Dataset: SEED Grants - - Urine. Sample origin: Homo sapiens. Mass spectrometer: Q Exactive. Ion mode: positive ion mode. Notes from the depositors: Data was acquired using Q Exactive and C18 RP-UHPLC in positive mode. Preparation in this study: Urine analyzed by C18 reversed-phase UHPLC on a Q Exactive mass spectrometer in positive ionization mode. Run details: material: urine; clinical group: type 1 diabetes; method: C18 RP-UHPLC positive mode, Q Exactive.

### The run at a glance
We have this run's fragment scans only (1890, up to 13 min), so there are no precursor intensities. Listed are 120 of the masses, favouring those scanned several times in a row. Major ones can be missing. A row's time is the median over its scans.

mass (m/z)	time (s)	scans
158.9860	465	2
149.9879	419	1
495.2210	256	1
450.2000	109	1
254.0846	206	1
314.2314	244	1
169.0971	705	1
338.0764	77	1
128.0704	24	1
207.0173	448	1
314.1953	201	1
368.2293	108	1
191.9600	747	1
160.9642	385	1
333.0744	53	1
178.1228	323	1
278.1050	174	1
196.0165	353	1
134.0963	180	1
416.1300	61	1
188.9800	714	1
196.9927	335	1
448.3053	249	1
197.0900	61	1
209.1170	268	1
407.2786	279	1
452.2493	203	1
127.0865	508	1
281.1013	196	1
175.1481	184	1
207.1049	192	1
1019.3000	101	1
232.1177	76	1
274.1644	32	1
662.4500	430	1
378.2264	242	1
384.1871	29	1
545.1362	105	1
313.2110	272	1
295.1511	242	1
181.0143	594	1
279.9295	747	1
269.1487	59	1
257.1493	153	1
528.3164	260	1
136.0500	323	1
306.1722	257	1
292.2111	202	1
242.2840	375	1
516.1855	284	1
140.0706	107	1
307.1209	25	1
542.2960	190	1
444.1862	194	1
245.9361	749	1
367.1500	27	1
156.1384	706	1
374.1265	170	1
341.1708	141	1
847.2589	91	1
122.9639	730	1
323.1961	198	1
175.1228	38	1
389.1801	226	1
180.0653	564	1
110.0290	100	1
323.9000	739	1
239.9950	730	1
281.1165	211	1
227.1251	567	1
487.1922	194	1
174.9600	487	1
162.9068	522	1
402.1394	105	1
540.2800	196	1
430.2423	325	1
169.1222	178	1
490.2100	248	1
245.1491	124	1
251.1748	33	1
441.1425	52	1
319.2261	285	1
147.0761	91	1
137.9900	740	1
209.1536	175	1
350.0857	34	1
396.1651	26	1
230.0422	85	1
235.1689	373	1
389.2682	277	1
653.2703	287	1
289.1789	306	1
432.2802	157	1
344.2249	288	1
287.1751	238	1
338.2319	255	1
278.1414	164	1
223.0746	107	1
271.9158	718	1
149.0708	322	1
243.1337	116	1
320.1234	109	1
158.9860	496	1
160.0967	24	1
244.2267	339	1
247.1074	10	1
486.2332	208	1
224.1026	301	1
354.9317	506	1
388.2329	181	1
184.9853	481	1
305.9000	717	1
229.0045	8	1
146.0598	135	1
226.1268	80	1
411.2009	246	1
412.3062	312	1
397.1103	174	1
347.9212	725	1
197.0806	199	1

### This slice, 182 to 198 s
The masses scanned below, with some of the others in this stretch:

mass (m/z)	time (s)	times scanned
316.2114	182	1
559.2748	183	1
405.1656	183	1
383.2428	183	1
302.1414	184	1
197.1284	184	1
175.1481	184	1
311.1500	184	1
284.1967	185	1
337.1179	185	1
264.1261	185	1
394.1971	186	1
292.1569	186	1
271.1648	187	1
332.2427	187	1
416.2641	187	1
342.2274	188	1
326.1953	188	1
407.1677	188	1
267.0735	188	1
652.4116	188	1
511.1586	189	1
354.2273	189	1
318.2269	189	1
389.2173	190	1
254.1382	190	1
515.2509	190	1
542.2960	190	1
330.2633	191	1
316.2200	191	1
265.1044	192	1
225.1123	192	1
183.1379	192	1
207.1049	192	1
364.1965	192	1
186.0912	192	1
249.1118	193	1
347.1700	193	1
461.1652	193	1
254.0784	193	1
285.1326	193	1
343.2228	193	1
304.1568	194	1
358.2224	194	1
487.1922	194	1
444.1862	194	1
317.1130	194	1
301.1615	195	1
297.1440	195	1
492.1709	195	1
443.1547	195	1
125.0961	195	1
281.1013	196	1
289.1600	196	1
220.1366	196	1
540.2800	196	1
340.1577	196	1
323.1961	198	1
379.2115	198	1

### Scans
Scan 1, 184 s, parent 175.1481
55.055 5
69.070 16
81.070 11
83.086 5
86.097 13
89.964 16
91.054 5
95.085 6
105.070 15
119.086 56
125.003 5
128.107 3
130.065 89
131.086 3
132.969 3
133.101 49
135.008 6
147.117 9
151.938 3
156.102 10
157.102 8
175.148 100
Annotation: Neutral losses: C2H4 to 147.117, C3H6 to 133.101, C4H8 to 119.086. By mass alone: 147.117 C11H15+, 133.101 C10H13+, 119.086 C9H11+, 105.070 C8H9+, 95.085 C7H11+, 91.054 C7H7+, 83.086 C6H11+, 81.070 C6H9+, 69.070 C5H9+, 55.055 C4H7+.

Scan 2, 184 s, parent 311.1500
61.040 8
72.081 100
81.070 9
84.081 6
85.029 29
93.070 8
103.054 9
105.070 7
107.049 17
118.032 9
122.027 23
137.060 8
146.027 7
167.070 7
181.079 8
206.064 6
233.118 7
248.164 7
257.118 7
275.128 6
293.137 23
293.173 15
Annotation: By mass alone: 105.070 C8H9+, 103.054 C8H7+, 93.070 C7H9+, 85.029 C4H5O2+, 84.081 C5H10N+, 81.070 C6H9+, 72.081 C4H10N+.

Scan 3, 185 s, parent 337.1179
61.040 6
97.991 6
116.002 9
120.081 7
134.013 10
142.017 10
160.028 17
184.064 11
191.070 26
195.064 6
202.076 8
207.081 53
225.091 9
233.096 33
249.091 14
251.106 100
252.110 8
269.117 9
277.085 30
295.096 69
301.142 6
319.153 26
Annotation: By mass alone: 120.081 C8H10N+.

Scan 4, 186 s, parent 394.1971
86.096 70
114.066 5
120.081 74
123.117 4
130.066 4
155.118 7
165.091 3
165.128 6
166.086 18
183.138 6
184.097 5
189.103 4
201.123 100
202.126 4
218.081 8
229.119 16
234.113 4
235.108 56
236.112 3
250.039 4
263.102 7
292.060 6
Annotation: Tentatively Leu-Phe-Asp, CC(C)CC(N)C(=O)NC(Cc1ccccc1)C(=O)NC(CC(=O)O)C(=O)O or a related isomer (C19H27N3O6, [M+H]+).
Peaks: 263.102 C13H15N2O4+ (loss of C6H13NO2); 235.108 C12H15N2O3+ (loss of C7H13NO3); 229.119 C10H17N2O4+ (loss of C9H11NO2); 218.081 C12H12NO3+ (loss of C7H16N2O3); 201.123 C9H17N2O3+ (loss of C10H11NO3); 189.103 C11H13N2O+; 184.097 C9H14NO3+; 183.138 C11H19O2+; 166.086 C9H12NO2+; 165.128 C11H17O+; 155.118 C8H15N2O+; 130.066 C9H8N+; 123.117 C9H15+; 120.081 C8H10N+; 114.066 C4H8N3O+; 86.096 C5H12N+

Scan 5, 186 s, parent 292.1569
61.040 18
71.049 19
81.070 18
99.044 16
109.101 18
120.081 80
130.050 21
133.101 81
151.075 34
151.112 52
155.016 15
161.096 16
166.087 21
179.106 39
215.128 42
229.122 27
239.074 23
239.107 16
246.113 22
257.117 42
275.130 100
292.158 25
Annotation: Ion formula probably C13H26NO4S+.
Peaks: 292.158 C13H26NO4S+ (precursor); 275.130 C13H23O4S+ (loss of NH3); 215.128 C11H19O4+ (loss of C2H7NS); 179.106 C11H15O2+; 161.096 C11H13O+; 155.016 C7H7O2S+; 151.112 C10H15O+; 151.075 C9H11O2+; 133.101 C10H13+; 109.101 C8H13+ (loss of C5H13NO4S); 99.044 C5H7O2+ (loss of C8H19NO2S); 81.070 C6H9+; 71.049 C4H7O+

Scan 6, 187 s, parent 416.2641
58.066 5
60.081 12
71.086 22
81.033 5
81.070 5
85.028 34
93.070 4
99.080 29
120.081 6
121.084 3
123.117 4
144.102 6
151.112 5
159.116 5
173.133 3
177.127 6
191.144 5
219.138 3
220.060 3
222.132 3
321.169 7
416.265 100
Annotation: Tentatively the lipid CAR 14:2;O3 (C21H37NO7, [M+H]+).
Peaks: 416.265 C21H38NO7+ (precursor); 321.169 C18H25O5+; 220.060 C11H10NO4+; 219.138 C14H19O2+; 191.144 C13H19O+; 177.127 C12H17O+; 173.133 C13H17+; 159.116 C12H15+; 151.112 C10H15O+; 144.102 C7H14NO2+; 123.117 C9H15+; 120.081 C8H10N+; 99.080 C6H11O+; 93.070 C7H9+; 85.028 C4H5O2+; 81.070 C6H9+; 81.033 C5H5O+; 71.086 C5H11+; 60.081 C3H10N+; 58.066 C3H8N+

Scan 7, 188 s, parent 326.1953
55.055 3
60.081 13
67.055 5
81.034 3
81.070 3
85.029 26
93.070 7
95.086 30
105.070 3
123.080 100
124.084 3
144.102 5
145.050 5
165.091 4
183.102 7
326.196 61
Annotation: Tentatively the lipid CAR 10:3;O (C17H27NO5, [M+H]+).
Peaks: 326.196 C17H28NO5+ (precursor); 183.102 C10H15O3+ (loss of C7H13NO2); 145.050 C6H9O4+ (loss of C11H19NO); 144.102 C7H14NO2+ (loss of C10H14O3); 123.080 C8H11O+; 95.086 C7H11+; 93.070 C7H9+; 85.029 C4H5O2+; 67.055 C5H7+; 60.081 C3H10N+

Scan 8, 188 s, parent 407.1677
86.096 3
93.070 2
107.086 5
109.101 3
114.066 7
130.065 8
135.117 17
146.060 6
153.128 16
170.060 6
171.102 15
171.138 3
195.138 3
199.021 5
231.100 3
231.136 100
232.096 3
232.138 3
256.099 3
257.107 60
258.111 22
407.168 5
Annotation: C19H28NaO8+; most likely C19H28O8 as [M+Na]+. No structure assigned.
Peaks: 407.168 C19H28NaO8+ (precursor); 231.136 C13H20NaO2+ (loss of C6H8O6); 199.021 C6H8NaO6+; 171.102 C9H15O3+; 153.128 C10H17O+; 135.117 C10H15+; 107.086 C8H11+

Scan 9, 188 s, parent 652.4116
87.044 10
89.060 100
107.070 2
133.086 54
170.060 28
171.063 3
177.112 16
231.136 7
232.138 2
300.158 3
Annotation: Ion formula probably C28H62NO15+. Class: Organooxygen compounds.
Peaks: 177.112 C8H17O4+; 170.060 C11H8NO+; 133.086 C6H13O3+; 89.060 C4H9O2+; 87.044 C4H7O2+

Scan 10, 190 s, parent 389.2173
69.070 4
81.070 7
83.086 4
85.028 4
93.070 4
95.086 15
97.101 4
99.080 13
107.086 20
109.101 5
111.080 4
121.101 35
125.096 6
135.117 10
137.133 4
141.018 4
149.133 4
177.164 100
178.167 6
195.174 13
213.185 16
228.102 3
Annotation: C19H33O8+; most likely C19H32O8 as [M+H]+. No structure assigned.
Peaks: 213.185 C13H25O2+ (loss of C6H8O6); 195.174 C13H23O+ (loss of C6H10O7); 177.164 C13H21+; 137.133 C10H17+; 135.117 C10H15+; 125.096 C8H13O+; 121.101 C9H13+; 111.080 C7H11O+; 109.101 C8H13+; 107.086 C8H11+; 99.080 C6H11O+; 95.086 C7H11+; 93.070 C7H9+; 83.086 C6H11+; 81.070 C6H9+

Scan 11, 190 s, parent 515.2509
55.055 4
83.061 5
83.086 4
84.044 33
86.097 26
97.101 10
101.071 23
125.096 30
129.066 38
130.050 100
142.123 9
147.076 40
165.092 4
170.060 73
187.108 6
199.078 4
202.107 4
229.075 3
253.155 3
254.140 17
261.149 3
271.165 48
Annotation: Ion formula probably C26H35N4O7+. Class: Carboxylic acids and derivatives.
Peaks: 271.165 C13H23N2O4+; 254.140 C16H18N2O+•; 202.107 C9H16NO4+; 187.108 C8H15N2O3+; 170.060 C11H8NO+; 147.076 C5H11N2O3+; 142.123 C8H16NO+; 130.050 C5H8NO3+; 129.066 C5H9N2O2+; 125.096 C8H13O+; 101.071 C4H9N2O+; 97.101 C7H13+; 86.097 C5H12N+; 84.044 C4H6NO+; 83.086 C6H11+; 83.061 C4H7N2+; 55.055 C4H7+

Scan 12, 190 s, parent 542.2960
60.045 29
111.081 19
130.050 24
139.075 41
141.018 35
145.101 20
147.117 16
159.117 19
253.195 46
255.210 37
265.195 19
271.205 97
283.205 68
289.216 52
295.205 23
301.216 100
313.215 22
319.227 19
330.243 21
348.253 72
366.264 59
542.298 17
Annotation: Ion formula probably C27H44NO10+.
Peaks: 542.298 C27H44NO10+ (precursor); 366.264 C21H36NO4+ (loss of C6H8O6); 348.253 C21H34NO3+ (loss of C6H10O7); 330.243 C21H32NO2+; 319.227 C20H31O3+; 313.215 C21H29O2+; 301.216 C20H29O2+; 295.205 C21H27O+; 289.216 C19H29O2+; 283.205 C20H27O+; 271.205 C19H27O+; 265.195 C20H25+; 255.210 C19H27+; 253.195 C19H25+; 159.117 C12H15+; 147.117 C11H15+; 145.101 C11H13+; 141.018 C6H5O4+; 139.075 C8H11O2+; 130.050 C5H8NO3+; 111.081 C7H11O+; 60.045 C2H6NO+

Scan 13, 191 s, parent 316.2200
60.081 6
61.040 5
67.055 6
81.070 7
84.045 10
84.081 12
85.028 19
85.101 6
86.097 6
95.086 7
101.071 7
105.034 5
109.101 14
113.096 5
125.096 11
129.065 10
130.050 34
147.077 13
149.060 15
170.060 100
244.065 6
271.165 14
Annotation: By mass alone: 113.096 C7H13O+, 109.101 C8H13+, 101.071 C4H9N2O+, 95.086 C7H11+, 86.097 C5H12N+, 85.101 C6H13+, 85.028 C4H5O2+, 84.081 C5H10N+, 84.045 C4H6NO+, 81.070 C6H9+, 67.055 C5H7+, 60.081 C3H10N+. Possible markers: 85.028 (the acylcarnitine marker).

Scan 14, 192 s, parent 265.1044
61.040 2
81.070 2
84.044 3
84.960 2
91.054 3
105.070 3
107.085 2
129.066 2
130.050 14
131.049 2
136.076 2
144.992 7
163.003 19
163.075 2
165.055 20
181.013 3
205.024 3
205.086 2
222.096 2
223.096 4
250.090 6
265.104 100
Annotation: Ion formula probably C12H18NaO5+. A better scan would help confirm this.

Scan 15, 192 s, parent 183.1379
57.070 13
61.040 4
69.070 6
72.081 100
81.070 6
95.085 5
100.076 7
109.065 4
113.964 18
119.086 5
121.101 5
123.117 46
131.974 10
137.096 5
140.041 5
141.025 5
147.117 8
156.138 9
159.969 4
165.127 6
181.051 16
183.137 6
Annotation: C11H19O2+; most likely C11H18O2 as [M+H]+. No structure assigned. Much of the strong signal is not assigned to this ion.

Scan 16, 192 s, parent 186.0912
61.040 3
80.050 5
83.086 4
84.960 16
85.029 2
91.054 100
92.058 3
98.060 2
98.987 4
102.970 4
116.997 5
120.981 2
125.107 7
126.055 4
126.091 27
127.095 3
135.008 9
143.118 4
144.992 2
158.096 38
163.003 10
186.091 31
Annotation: C12H12NO+; most likely C12H11NO as [M+H]+. No structure assigned. A better scan would help confirm this.
Peaks: 186.091 C12H12NO+ (precursor); 158.096 C11H12N+ (loss of CO); 91.054 C7H7+ (loss of C5H5NO); 80.050 C5H6N+ (loss of C7H6O)

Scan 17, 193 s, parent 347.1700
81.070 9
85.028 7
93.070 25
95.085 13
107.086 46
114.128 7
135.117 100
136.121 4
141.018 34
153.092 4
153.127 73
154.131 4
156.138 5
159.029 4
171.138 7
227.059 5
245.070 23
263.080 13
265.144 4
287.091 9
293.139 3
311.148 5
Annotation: C16H27O8+; most likely C16H26O8 as [M+H]+. No structure assigned.
Peaks: 311.148 C16H23O6+ (loss of 2 H2O); 171.138 C10H19O2+ (loss of C6H8O6); 153.127 C10H17O+ (loss of C6H10O7); 153.092 C9H13O2+ (loss of C7H14O6); 141.018 C6H5O4+; 135.117 C10H15+; 107.086 C8H11+; 95.085 C7H11+; 93.070 C7H9+; 85.028 C4H5O2+; 81.070 C6H9+

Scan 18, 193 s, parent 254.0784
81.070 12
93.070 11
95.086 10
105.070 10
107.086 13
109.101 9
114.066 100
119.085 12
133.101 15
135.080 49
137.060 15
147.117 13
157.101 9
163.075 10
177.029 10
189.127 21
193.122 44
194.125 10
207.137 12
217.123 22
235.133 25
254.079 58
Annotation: Ion formula C13H13NNaO3+; adduct and structure open. Another ion of the same compound would help confirm this.

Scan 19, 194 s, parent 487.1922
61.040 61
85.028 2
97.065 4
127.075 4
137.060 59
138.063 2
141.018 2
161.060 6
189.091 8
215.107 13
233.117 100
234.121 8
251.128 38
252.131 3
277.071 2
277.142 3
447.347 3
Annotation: Formula candidates: C21H31N2O11+, score 0.38.

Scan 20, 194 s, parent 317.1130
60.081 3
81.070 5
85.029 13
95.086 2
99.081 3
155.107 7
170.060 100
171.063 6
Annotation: C16H17N2O5+; most likely C16H16N2O5 as [M+H]+. No structure assigned.
Candidates for C16H16N2O5 [M+H]+, with the chance of each: 12% O=C(O)CCC(NC(=O)C=Cc1c[nH]c2ccccc12)C(=O)O (in silico); 5% O=C(O)CCC(NC(=O)C=Cc1cc2ccccc2[nH]1)C(=O)O (in silico); 83% not listed
Peaks: 170.060 C11H8NO+ (loss of C5H9NO4); 85.029 C4H5O2+; 81.070 C6H9+

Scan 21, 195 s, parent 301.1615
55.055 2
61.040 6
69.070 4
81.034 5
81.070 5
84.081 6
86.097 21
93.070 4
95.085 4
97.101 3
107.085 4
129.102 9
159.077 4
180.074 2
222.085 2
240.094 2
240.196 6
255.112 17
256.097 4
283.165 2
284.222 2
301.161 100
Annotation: By mass alone: 107.085 C8H11+, 97.101 C7H13+, 95.085 C7H11+, 93.070 C7H9+, 86.097 C5H12N+, 84.081 C5H10N+, 81.070 C6H9+, 81.034 C5H5O+, 69.070 C5H9+, 55.055 C4H7+. Possible markers: 86.097 (leucine or isoleucine immonium), 84.081 (lysine or pipecolate immonium).

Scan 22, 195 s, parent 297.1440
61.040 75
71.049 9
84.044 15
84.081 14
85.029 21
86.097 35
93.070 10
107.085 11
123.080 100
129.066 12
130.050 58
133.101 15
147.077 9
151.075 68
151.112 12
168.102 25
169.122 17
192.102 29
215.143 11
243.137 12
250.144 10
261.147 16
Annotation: C14H21N2O5+; most likely C14H20N2O5 as [M+H]+. No structure assigned. A better scan would help confirm this.
Peaks: 192.102 C11H14NO2+ (loss of C3H7NO3); 169.122 C10H17O2+ (loss of C4H4N2O3); 168.102 C9H14NO2+ (loss of C5H7NO3); 151.112 C10H15O+ (loss of C4H6N2O4); 151.075 C9H11O2+ (loss of C5H10N2O3); 147.077 C5H11N2O3+ (loss of C9H10O2); 133.101 C10H13+ (loss of C4H8N2O5); 130.050 C5H8NO3+ (loss of C9H13NO2); 129.066 C5H9N2O2+ (loss of C9H12O3); 123.080 C8H11O+ (loss of C6H10N2O4); 107.085 C8H11+ (loss of C6H10N2O5); 93.070 C7H9+; 86.097 C5H12N+; 85.029 C4H5O2+; 84.081 C5H10N+; 84.044 C4H6NO+; 71.049 C4H7O+

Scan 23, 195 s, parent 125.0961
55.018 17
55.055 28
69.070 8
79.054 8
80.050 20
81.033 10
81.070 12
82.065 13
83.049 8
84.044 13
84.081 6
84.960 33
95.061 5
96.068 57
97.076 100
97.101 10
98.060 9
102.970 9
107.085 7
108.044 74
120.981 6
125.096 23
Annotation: Ion formula C8H13O+; adduct and structure open. May be an in-source fragment.

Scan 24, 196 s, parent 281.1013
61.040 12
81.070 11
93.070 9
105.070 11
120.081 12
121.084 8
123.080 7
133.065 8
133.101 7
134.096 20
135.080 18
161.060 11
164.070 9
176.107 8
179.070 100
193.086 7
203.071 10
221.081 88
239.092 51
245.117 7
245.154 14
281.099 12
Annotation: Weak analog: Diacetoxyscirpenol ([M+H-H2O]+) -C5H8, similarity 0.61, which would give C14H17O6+. Neutral losses: C2H2O to 239.092, C2H4O2 to 221.081, C6H8O6 to 105.070. By mass alone: 135.080 C9H11O+, 134.096 C9H12N+, 133.101 C10H13+, 120.081 C8H10N+, 105.070 C8H9+, 93.070 C7H9+, 81.070 C6H9+.

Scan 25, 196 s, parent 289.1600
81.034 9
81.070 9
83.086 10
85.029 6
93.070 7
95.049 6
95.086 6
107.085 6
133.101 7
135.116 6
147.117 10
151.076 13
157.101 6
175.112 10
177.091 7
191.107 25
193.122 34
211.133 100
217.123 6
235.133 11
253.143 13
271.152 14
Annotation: By mass alone: 157.101 C12H13+, 135.116 C10H15+, 107.085 C8H11+, 95.086 C7H11+, 95.049 C6H7O+, 93.070 C7H9+, 85.029 C4H5O2+, 83.086 C6H11+, 81.070 C6H9+, 81.034 C5H5O+.

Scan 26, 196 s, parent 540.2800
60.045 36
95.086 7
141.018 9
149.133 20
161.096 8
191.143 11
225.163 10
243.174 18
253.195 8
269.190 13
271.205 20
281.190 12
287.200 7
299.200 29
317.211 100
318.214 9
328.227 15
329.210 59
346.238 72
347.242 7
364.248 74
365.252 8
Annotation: Ion formula probably C27H42NO10+.
Peaks: 364.248 C21H34NO4+ (loss of C6H8O6); 346.238 C21H32NO3+ (loss of C6H10O7); 329.210 C21H29O3+; 328.227 C21H30NO2+; 317.211 C20H29O3+; 299.200 C20H27O2+; 287.200 C19H27O2+; 281.190 C20H25O+; 271.205 C19H27O+; 269.190 C19H25O+; 253.195 C19H25+; 243.174 C17H23O+; 225.163 C17H21+; 191.143 C13H19O+; 161.096 C11H13O+; 149.133 C11H17+; 141.018 C6H5O4+; 95.086 C7H11+; 60.045 C2H6NO+

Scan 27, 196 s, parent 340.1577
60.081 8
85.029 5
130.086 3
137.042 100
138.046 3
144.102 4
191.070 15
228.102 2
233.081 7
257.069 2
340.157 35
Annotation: C17H26NO4S+; most likely C17H26NO4S as [M]+. No structure assigned.
Candidates for C17H26NO4S [M]+, with the chance of each: 16% CSC(CC(=O)OC(CC(=O)O)C[N+](C)(C)C)c1ccccc1 (in silico); 84% not listed
Peaks: 340.157 C17H26NO4S+ (precursor); 233.081 C13H13O4+; 191.070 C11H11O3+ (loss of C6H15NOS); 137.042 C8H9S+; 85.029 C4H5O2+; 60.081 C3H10N+

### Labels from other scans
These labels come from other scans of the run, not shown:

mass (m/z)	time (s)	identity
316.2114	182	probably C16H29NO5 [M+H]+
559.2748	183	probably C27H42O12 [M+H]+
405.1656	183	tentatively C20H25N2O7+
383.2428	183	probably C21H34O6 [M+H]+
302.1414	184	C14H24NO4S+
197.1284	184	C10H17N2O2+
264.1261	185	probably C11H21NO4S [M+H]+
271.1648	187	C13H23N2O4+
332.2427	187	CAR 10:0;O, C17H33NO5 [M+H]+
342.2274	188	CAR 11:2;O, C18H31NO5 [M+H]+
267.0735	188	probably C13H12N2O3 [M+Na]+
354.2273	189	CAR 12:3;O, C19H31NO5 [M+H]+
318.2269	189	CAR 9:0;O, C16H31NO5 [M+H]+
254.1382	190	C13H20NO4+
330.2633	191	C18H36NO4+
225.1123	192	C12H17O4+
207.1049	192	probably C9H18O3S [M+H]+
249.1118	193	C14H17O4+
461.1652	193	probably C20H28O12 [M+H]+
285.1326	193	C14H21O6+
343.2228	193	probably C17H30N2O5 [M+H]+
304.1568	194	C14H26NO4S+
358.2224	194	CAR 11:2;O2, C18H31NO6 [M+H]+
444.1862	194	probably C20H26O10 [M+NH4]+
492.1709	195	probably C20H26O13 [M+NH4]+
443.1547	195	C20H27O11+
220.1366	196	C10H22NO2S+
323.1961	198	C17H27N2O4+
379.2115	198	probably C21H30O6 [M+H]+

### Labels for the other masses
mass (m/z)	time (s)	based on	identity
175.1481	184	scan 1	unassigned
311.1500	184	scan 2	unassigned
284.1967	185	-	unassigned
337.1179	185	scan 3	unassigned
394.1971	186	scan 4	tentatively Leu-Phe-Asp or an isomer, C19H27N3O6 [M+H]+
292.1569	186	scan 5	tentatively C13H26NO4S+
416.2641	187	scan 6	tentatively CAR 14:2;O3, C21H37NO7 [M+H]+
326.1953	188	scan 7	tentatively CAR 10:3;O, C17H27NO5 [M+H]+
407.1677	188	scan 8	probably C19H28O8 [M+Na]+
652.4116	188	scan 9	tentatively C28H62NO15+
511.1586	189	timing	probably [2M+Na]+ of the molecule that gives 267.0735 (C13H12N2O3)
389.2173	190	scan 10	probably C19H32O8 [M+H]+
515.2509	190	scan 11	tentatively C26H35N4O7+
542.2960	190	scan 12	tentatively C27H44NO10+
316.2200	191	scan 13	unassigned
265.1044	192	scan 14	tentatively C12H18NaO5+
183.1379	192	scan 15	probably C11H18O2 [M+H]+ (the spectrum may be mixed)
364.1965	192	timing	probably [M+NH4]+ of the molecule that gives 347.1700 (C16H26O8)
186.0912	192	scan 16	probably C12H11NO [M+H]+
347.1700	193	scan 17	probably C16H26O8 [M+H]+
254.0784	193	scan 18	probably C13H13NNaO3+
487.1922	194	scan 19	unassigned
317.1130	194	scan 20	probably C16H16N2O5 [M+H]+
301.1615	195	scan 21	unassigned
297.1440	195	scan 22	probably C14H20N2O5 [M+H]+
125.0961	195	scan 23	probably C8H13O+
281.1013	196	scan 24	unassigned
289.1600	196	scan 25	unassigned
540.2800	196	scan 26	tentatively C27H42NO10+
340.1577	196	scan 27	probably C17H26NO4S [M]+

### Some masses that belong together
- At 188 s, 2 masses probably come from one molecule, C13H12N2O3: 267.0735 [M+Na]+ and 511.1586 [2M+Na]+.
- At 193 s, 2 masses probably come from one molecule, C16H26O8: 347.1700 [M+H]+ and 364.1965 [M+NH4]+.